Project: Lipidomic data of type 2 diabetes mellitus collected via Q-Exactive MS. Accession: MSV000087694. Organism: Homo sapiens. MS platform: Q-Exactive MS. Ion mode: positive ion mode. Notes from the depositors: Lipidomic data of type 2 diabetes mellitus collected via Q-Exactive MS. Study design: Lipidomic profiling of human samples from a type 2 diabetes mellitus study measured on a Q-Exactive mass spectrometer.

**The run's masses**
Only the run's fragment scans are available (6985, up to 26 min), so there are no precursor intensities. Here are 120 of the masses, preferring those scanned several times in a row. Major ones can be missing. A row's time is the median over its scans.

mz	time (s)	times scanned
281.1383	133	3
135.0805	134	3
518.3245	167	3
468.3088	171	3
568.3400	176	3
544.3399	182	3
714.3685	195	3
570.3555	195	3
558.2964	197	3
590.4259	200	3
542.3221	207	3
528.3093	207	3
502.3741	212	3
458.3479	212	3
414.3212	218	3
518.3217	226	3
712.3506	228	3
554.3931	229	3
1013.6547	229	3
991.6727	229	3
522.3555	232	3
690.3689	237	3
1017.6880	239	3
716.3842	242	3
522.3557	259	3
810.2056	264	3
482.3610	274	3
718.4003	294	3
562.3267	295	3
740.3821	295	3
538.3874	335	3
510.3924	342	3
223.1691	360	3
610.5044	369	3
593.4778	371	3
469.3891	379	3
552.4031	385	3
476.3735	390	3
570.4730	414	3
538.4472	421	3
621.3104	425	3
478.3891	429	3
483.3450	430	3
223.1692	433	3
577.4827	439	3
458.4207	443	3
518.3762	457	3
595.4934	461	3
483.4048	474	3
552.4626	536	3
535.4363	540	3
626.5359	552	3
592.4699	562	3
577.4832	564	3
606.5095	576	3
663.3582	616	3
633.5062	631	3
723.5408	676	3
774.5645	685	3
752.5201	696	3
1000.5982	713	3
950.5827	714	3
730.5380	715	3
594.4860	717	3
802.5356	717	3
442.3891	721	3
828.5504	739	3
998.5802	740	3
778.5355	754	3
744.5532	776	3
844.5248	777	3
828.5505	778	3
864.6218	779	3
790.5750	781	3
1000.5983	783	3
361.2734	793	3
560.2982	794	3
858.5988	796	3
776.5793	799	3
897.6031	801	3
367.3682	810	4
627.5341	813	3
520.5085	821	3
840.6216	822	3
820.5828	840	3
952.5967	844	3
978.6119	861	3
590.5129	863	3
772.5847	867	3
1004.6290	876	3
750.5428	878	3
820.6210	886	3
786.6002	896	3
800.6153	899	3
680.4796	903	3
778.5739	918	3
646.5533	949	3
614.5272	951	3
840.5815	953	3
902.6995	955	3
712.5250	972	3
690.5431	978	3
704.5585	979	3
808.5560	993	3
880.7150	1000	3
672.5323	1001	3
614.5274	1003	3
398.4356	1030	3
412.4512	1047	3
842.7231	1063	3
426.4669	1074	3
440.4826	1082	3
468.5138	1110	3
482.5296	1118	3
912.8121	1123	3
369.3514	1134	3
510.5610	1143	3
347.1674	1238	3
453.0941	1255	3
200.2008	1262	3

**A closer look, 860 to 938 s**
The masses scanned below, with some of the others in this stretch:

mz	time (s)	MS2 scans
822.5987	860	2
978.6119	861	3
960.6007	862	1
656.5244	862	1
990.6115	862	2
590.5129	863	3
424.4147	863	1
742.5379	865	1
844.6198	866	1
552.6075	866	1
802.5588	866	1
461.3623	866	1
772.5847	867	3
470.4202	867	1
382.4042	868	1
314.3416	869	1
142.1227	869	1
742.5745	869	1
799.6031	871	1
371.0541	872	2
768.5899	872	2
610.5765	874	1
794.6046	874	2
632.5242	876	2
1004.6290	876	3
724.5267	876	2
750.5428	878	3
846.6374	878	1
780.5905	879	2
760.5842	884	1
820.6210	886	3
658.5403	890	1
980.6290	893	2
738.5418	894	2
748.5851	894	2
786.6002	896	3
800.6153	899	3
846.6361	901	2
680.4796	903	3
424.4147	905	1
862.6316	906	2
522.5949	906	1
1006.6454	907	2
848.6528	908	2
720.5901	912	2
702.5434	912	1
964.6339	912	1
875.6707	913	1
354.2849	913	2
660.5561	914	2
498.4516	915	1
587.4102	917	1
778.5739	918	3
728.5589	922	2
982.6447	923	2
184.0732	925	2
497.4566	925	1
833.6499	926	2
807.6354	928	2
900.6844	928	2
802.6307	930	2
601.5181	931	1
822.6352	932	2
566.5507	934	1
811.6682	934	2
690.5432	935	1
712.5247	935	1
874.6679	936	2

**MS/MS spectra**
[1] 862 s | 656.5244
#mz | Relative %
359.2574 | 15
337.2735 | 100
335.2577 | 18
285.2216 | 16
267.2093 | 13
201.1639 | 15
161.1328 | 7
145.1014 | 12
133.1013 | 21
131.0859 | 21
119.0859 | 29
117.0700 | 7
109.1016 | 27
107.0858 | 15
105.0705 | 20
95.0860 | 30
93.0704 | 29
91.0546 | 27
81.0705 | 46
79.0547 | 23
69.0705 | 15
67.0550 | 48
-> The ion is C41H70NO5+. Likely class: Glycerolipids.
Peak formulas, by exact mass: 285.2216 = C20H29O+ | 201.1639 = C15H21+ | 161.1328 = C12H17+ | 145.1014 = C11H13+ | 133.1013 = C10H13+ | 131.0859 = C10H11+ | 119.0859 = C9H11+ | 117.0700 = C9H9+ | 109.1016 = C8H13+ | 107.0858 = C8H11+ | 105.0705 = C8H9+ | 95.0860 = C7H11+ | 93.0704 = C7H9+ | 91.0546 = C7H7+ | 81.0705 = C6H9+ | 79.0547 = C6H7+ | 69.0705 = C5H9+ | 67.0550 = C5H7+

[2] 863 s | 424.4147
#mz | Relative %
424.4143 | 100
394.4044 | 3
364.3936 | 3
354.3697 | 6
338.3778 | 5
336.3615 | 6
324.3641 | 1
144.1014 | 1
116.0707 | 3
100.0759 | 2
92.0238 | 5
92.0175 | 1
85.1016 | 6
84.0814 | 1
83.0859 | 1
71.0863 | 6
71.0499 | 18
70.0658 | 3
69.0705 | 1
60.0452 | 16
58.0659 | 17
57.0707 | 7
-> Ion formula probably C27H54NO2+. This ion alone may not settle the call.
Peak formulas, by exact mass: 424.4143 = C27H54NO2+ (precursor) | 394.4044 = C26H52NO+ | 324.3641 = C22H46N+ | 144.1014 = C7H14NO2+ | 116.0707 = C5H10NO2+ | 100.0759 = C5H10NO+ | 85.1016 = C6H13+ | 84.0814 = C5H10N+ | 83.0859 = C6H11+ | 71.0863 = C5H11+ | 71.0499 = C4H7O+ | 70.0658 = C4H8N+ | 69.0705 = C5H9+ | 60.0452 = C2H6NO+ | 58.0659 = C3H8N+ | 57.0707 = C4H9+

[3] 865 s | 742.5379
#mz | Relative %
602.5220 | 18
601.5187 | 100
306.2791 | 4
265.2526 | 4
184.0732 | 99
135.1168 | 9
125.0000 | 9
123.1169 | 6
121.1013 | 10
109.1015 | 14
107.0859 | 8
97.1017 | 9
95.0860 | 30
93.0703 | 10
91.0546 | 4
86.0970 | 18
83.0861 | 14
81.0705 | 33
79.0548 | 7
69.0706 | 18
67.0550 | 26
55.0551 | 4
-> The ion is C41H77NO8P+. Likely class: Glycerophospholipids.
Peak formulas, by exact mass: 184.0732 = C5H15NO4P+ | 135.1168 = C10H15+ | 125.0000 = C2H6O4P+ | 123.1169 = C9H15+ | 121.1013 = C9H13+ | 109.1015 = C8H13+ | 107.0859 = C8H11+ | 97.1017 = C7H13+ | 95.0860 = C7H11+ | 93.0703 = C7H9+ | 91.0546 = C7H7+ | 86.0970 = C5H12N+ | 83.0861 = C6H11+ | 81.0705 = C6H9+ | 79.0548 = C6H7+ | 69.0706 = C5H9+ | 67.0550 = C5H7+ | 55.0551 = C4H7+

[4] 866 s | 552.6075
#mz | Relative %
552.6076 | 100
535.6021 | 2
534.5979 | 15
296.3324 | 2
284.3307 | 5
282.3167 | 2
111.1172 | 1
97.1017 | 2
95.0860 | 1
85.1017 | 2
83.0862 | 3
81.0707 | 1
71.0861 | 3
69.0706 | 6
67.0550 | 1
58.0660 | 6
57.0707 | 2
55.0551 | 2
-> Ion C37H78NO+, likely [M+H]+ of C37H77NO; structure open.
Peak formulas, by exact mass: 552.6076 = C37H78NO+ (precursor) | 534.5979 = C37H76N+ | 296.3324 = C20H42N+ | 282.3167 = C19H40N+ | 111.1172 = C8H15+ | 97.1017 = C7H13+ | 95.0860 = C7H11+ | 85.1017 = C6H13+ | 83.0862 = C6H11+ | 71.0861 = C5H11+ | 69.0706 = C5H9+ | 58.0660 = C3H8N+ | 57.0707 = C4H9+ | 55.0551 = C4H7+
Ranked candidates for C37H77NO [M+H]+: 12% CCCCCCCCCCCCCCCCCCN(C)CC(O)CCCCCCCCCCCCCCCC (in silico) | 88% other

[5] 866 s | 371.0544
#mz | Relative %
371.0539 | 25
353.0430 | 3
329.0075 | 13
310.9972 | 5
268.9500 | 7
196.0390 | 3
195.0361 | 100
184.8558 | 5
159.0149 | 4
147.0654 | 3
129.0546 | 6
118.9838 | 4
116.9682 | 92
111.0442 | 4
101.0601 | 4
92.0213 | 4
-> Likely metal adduct ion.

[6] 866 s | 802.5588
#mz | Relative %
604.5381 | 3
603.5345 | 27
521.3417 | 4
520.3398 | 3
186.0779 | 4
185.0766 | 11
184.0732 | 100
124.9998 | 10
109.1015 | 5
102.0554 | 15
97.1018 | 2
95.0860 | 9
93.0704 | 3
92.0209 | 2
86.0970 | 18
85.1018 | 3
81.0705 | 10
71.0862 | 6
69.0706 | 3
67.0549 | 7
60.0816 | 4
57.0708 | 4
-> Ion C43H81NO10P+, likely [M+H]+ of C43H80NO10P; structure open. Likely class: Glycerophospholipids. A better scan would help confirm this.
Peak formulas, by exact mass: 184.0732 = C5H15NO4P+ | 124.9998 = C2H6O4P+ | 109.1015 = C8H13+ | 102.0554 = C4H8NO2+ | 95.0860 = C7H11+ | 86.0970 = C5H12N+ | 81.0705 = C6H9+ | 71.0862 = C5H11+ | 67.0549 = C5H7+ | 57.0708 = C4H9+

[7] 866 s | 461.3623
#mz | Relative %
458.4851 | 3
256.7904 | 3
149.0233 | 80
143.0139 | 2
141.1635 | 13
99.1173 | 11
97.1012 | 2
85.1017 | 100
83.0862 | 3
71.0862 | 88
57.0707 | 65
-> [M+H]+ of C29H48O4; a weak lead is CC(C)CCCCCCCCOC(=O)c1ccccc1C(=O)OCCCCCCCC(C)C or something close to it. Likely class: Benzene and substituted derivatives.
Peak formulas, by exact mass: 149.0233 = C8H5O3+ | 141.1635 = C10H21+ | 99.1173 = C7H15+ | 85.1017 = C6H13+ | 71.0862 = C5H11+ | 57.0707 = C4H9+
Ranked candidates for C29H48O4 [M+H]+: 16% CC(C)CCCCCCCCOC(=O)c1ccccc1C(=O)OCCCCCCCC(C)C | 8% 1-O-decyl 2-O-undecyl benzene-1,2-dicarboxylate, CCCCCCCCCCCOC(=O)c1ccccc1C(=O)OCCCCCCCCCC | 5% CC(C)CCCCCCCCCCOC(=O)c1ccccc1C(=O)OCCCCCC(C)C | 4% 1-O-decyl 2-O-(9-methyldecyl) benzene-1,2-dicarboxylate, CCCCCCCCCCOC(=O)c1ccccc1C(=O)OCCCCCCCCC(C)C | 3% 2-O-(8-methylnonyl) 1-O-undecyl benzene-1,2-dicarboxylate, CCCCCCCCCCCOC(=O)c1ccccc1C(=O)OCCCCCCCC(C)C | 64% other

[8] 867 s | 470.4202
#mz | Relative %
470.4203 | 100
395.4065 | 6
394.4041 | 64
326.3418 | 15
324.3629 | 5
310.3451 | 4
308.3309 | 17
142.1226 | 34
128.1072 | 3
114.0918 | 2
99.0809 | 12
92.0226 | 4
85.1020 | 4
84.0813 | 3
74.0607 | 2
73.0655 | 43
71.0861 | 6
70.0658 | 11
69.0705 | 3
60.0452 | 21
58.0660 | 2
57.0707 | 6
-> Ion C28H56NO4+, likely [M+H]+ of C28H55NO4; structure open.
Peak formulas, by exact mass: 470.4203 = C28H56NO4+ (precursor) | 326.3418 = C21H44NO+ | 324.3629 = C22H46N+ | 142.1226 = C8H16NO+ | 128.1072 = C7H14NO+ | 99.0809 = C6H11O+ | 85.1020 = C6H13+ | 84.0813 = C5H10N+ | 73.0655 = C4H9O+ | 71.0861 = C5H11+ | 70.0658 = C4H8N+ | 69.0705 = C5H9+ | 60.0452 = C2H6NO+ | 57.0707 = C4H9+

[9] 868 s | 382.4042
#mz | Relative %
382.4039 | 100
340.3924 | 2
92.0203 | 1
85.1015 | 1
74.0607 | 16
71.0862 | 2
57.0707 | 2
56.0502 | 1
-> [M+H]+ of C25H51NO; a weak lead is N-docosyl-N-methylacetamide, CCCCCCCCCCCCCCCCCCCCCCN(C)C(C)=O or something close to it. Likely class: Carboxylic acids and derivatives.
Peak formulas, by exact mass: 382.4039 = C25H52NO+ (precursor) | 85.1015 = C6H13+ | 74.0607 = C3H8NO+ | 71.0862 = C5H11+ | 57.0707 = C4H9+ | 56.0502 = C3H6N+

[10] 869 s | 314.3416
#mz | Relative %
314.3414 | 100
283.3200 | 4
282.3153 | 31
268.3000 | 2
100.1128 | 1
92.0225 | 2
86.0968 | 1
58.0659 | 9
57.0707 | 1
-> The ion is C20H44NO+.

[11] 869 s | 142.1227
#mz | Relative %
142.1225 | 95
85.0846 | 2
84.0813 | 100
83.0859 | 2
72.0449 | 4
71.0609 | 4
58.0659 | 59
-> Ion C8H16NO+, likely [M+H]+ of C8H15NO; structure open.
Peak formulas, by exact mass: 142.1225 = C8H16NO+ (precursor) | 84.0813 = C5H10N+ | 58.0659 = C3H8N+

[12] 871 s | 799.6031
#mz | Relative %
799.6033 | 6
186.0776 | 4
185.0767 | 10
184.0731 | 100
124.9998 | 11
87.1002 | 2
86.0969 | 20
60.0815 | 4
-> Ion formula probably C45H85NO8P+.

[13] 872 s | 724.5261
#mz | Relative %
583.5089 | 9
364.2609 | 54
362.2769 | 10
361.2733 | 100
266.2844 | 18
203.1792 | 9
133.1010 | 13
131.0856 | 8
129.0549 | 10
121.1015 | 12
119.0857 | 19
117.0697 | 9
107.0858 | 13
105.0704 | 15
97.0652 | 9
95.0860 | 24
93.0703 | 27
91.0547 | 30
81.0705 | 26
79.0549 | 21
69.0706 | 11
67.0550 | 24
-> The ion is C41H75NO7P+. Likely class: Glycerophospholipids.
Peak formulas, by exact mass: 583.5089 = C39H67O3+ | 364.2609 = C22H36O4+• | 266.2844 = C18H36N+ | 203.1792 = C15H23+ | 133.1010 = C10H13+ | 131.0856 = C10H11+ | 129.0549 = C6H9O3+ | 121.1015 = C9H13+ | 119.0857 = C9H11+ | 117.0697 = C9H9+ | 107.0858 = C8H11+ | 105.0704 = C8H9+ | 97.0652 = C6H9O+ | 95.0860 = C7H11+ | 93.0703 = C7H9+ | 91.0547 = C7H7+ | 81.0705 = C6H9+ | 79.0549 = C6H7+ | 69.0706 = C5H9+ | 67.0550 = C5H7+

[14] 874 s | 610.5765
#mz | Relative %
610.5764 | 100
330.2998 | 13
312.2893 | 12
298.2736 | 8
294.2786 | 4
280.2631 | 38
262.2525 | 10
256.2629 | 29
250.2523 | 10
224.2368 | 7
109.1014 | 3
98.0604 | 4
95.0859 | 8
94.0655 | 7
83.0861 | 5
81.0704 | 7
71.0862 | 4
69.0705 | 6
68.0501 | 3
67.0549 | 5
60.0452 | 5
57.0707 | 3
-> Ion formula probably C38H76NO4+.

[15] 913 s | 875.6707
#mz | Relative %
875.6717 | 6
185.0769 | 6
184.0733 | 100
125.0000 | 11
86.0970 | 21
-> Likely the lipid PC O-44:7 (C52H92NO7P, [M+H]+). The selected precursor is its M+1 isotope peak.

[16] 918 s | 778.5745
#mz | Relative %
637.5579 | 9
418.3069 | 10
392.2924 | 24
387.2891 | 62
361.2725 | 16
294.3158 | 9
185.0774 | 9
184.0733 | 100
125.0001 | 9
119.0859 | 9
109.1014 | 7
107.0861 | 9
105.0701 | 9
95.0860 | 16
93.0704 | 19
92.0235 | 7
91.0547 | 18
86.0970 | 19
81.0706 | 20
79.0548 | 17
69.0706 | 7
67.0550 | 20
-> The ion is C45H81NO7P+. Likely class: Glycerophospholipids.
Peak formulas, by exact mass: 637.5579 = C43H73O3+ | 392.2924 = C20H43NO4P+ | 294.3158 = C20H40N+ | 184.0733 = C5H15NO4P+ | 125.0001 = C2H6O4P+ | 119.0859 = C9H11+ | 109.1014 = C8H13+ | 107.0861 = C8H11+ | 105.0701 = C8H9+ | 95.0860 = C7H11+ | 93.0704 = C7H9+ | 91.0547 = C7H7+ | 86.0970 = C5H12N+ | 81.0706 = C6H9+ | 79.0548 = C6H7+ | 69.0706 = C5H9+ | 67.0550 = C5H7+

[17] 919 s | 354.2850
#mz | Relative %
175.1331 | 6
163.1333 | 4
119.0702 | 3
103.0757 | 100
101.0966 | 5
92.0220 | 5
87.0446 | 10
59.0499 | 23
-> Ion C17H40NO6+, likely [M+NH4]+ of C17H36O6; structure open. Likely class: Organooxygen compounds.
Peak formulas, by exact mass: 175.1331 = C9H19O3+ | 103.0757 = C5H11O2+ | 101.0966 = C6H13O+ | 87.0446 = C4H7O2+ | 59.0499 = C3H7O+
Ranked candidates for C17H36O6 [M+NH4]+: 42% CCCCOCCOCCOCOCCOCCOCCCC | 58% other

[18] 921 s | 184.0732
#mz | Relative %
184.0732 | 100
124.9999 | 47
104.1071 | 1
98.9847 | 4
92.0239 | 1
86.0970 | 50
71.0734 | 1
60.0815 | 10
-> The ion is C5H15NO4P+. Possibly formed in the source.
Peak formulas, by exact mass: 184.0732 = C5H15NO4P+ (precursor) | 124.9999 = C2H6O4P+ | 98.9847 = H4O4P+ | 86.0970 = C5H12N+ | 60.0815 = C3H10N+

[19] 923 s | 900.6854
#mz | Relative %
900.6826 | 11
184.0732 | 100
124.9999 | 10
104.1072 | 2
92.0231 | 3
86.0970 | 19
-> The ion is C54H95NO7P+.
Peak formulas, by exact mass: 900.6826 = C54H95NO7P+ (precursor) | 184.0732 = C5H15NO4P+ | 124.9999 = C2H6O4P+ | 86.0970 = C5H12N+

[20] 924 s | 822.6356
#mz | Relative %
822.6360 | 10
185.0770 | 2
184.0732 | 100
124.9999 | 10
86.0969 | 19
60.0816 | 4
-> ether phosphatidylcholine; PC O-40:5; C48H88NO7P; [M+H]+.
Peak formulas, by exact mass: 822.6360 = C48H89NO7P+ (precursor) | 184.0732 = C5H15NO4P+ | 124.9999 = C2H6O4P+ | 86.0969 = C5H12N+

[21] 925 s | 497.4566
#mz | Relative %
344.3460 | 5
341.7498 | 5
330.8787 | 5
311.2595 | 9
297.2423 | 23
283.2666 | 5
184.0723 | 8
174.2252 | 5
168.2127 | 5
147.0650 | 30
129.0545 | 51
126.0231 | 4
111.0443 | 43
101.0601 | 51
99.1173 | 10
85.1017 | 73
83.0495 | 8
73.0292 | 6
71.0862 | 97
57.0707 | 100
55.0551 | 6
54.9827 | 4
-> The ion is C31H61O4+.
Peak formulas, by exact mass: 311.2595 = C19H35O3+ | 147.0650 = C6H11O4+ | 129.0545 = C6H9O3+ | 111.0443 = C6H7O2+ | 101.0601 = C5H9O2+ | 99.1173 = C7H15+ | 85.1017 = C6H13+ | 83.0495 = C5H7O+ | 73.0292 = C3H5O2+ | 71.0862 = C5H11+ | 57.0707 = C4H9+ | 55.0551 = C4H7+

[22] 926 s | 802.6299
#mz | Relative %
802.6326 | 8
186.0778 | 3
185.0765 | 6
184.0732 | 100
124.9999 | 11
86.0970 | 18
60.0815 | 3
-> phosphatidylcholine; PC 37:1; C45H88NO8P; [M+H]+.
Peak formulas, by exact mass: 802.6326 = C45H89NO8P+ (precursor) | 184.0732 = C5H15NO4P+ | 124.9999 = C2H6O4P+ | 86.0970 = C5H12N+

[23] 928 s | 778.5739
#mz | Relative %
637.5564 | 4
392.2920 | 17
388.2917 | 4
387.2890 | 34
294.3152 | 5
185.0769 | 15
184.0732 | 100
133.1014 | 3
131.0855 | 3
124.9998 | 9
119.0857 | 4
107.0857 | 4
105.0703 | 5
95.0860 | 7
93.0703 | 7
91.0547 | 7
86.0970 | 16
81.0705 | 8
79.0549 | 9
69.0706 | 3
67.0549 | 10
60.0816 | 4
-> The ion is C45H81NO7P+. Likely class: Glycerophospholipids.
Peak formulas, by exact mass: 184.0732 = C5H15NO4P+ | 124.9998 = C2H6O4P+ | 105.0703 = C8H9+ | 95.0860 = C7H11+ | 93.0703 = C7H9+ | 91.0547 = C7H7+ | 86.0970 = C5H12N+ | 81.0705 = C6H9+ | 79.0549 = C6H7+ | 67.0549 = C5H7+

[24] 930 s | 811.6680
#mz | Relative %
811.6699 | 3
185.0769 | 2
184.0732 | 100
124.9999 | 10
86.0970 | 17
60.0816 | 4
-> Fragments are those of a sphingomyelin. Mass fits SM 42:3;O2, C47H91N2O6P, as [M+H]+.
Peak formulas, by exact mass: 811.6699 = C47H92N2O6P+ (precursor) | 184.0732 = C5H15NO4P+ | 124.9999 = C2H6O4P+ | 86.0970 = C5H12N+

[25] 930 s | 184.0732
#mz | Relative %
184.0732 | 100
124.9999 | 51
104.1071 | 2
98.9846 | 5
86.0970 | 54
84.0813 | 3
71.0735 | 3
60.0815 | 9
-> The ion is C5H15NO4P+. Possibly formed in the source.
Peak formulas, by exact mass: 184.0732 = C5H15NO4P+ (precursor) | 124.9999 = C2H6O4P+ | 98.9846 = H4O4P+ | 86.0970 = C5H12N+ | 84.0813 = C5H10N+ | 60.0815 = C3H10N+

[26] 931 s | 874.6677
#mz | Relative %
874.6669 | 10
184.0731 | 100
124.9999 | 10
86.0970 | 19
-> [M+H]+ of PC O-44:7, C52H92NO7P (rule-based lipid annotation).
Peak formulas, by exact mass: 874.6669 = C52H93NO7P+ (precursor) | 184.0731 = C5H15NO4P+ | 124.9999 = C2H6O4P+ | 86.0970 = C5H12N+

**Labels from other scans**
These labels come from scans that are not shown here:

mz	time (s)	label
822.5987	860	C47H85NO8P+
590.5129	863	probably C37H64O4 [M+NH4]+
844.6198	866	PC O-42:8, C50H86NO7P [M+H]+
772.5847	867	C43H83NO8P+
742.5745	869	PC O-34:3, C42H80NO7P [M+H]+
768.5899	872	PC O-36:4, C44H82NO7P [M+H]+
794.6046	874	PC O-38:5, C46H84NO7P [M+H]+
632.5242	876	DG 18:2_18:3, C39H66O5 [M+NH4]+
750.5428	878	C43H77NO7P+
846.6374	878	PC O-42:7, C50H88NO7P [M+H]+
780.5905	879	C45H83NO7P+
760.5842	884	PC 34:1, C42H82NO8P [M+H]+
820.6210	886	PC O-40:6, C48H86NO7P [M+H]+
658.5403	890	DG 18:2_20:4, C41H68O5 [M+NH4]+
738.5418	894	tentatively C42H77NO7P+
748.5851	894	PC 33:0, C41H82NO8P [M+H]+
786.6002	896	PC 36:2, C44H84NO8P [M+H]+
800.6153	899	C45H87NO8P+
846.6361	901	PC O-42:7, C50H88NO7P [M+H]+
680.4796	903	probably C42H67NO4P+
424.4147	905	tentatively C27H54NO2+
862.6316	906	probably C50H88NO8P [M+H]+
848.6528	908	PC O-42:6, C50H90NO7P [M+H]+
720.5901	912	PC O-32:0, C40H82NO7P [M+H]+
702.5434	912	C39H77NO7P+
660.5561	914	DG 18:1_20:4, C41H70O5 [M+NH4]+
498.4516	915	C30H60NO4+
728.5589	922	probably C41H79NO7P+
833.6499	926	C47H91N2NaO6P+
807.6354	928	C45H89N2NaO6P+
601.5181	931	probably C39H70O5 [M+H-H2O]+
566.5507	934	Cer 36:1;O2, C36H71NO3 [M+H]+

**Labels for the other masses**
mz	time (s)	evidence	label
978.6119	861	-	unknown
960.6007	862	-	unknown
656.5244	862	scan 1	C41H70NO5+
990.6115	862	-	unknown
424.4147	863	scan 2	tentatively C27H54NO2+
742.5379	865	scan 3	C41H77NO8P+
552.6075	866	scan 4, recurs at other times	probably C37H77NO [M+H]+ (perhaps background, or a peak's tail)
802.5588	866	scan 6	probably C43H80NO10P [M+H]+
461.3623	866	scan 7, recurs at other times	tentatively CC(C)CCCCCCCCOC(=O)c1ccccc1C(=O)OCCCCCCCC(C)C or an isomer, C29H48O4 [M+H]+, usually a lab contaminant (perhaps background, or a peak's tail)
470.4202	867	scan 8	probably C28H55NO4 [M+H]+
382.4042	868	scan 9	tentatively N-docosyl-N-methylacetamide or an isomer, C25H51NO [M+H]+
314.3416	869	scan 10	probably C20H44NO+
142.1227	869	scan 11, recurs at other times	probably C8H15NO [M+H]+ (perhaps background, or a peak's tail)
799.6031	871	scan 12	perhaps an isotope peak of C45H85NO8P+
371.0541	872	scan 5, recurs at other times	probably a metal adduct ion (perhaps background, or a peak's tail)
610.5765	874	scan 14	tentatively C38H76NO4+
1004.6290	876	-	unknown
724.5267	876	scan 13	C41H75NO7P+
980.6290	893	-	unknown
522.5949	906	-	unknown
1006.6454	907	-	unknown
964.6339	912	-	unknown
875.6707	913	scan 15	perhaps an isotope peak of C52H93NO7P+
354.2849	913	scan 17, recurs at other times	probably C17H36O6 [M+NH4]+ (perhaps background, or a peak's tail)
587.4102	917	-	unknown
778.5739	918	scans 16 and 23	C45H81NO7P+
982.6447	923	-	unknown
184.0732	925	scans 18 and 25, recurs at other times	C5H15NO4P+ (perhaps background, or a peak's tail)
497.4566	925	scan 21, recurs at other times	C31H61O4+ (perhaps background, or a peak's tail)
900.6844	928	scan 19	C54H95NO7P+
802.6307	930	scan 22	PC 37:1, C45H88NO8P [M+H]+
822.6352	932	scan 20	PC O-40:5, C48H88NO7P [M+H]+
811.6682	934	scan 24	SM 42:3;O2, C47H91N2O6P [M+H]+
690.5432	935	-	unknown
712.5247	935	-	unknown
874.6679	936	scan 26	PC O-44:7, C52H92NO7P [M+H]+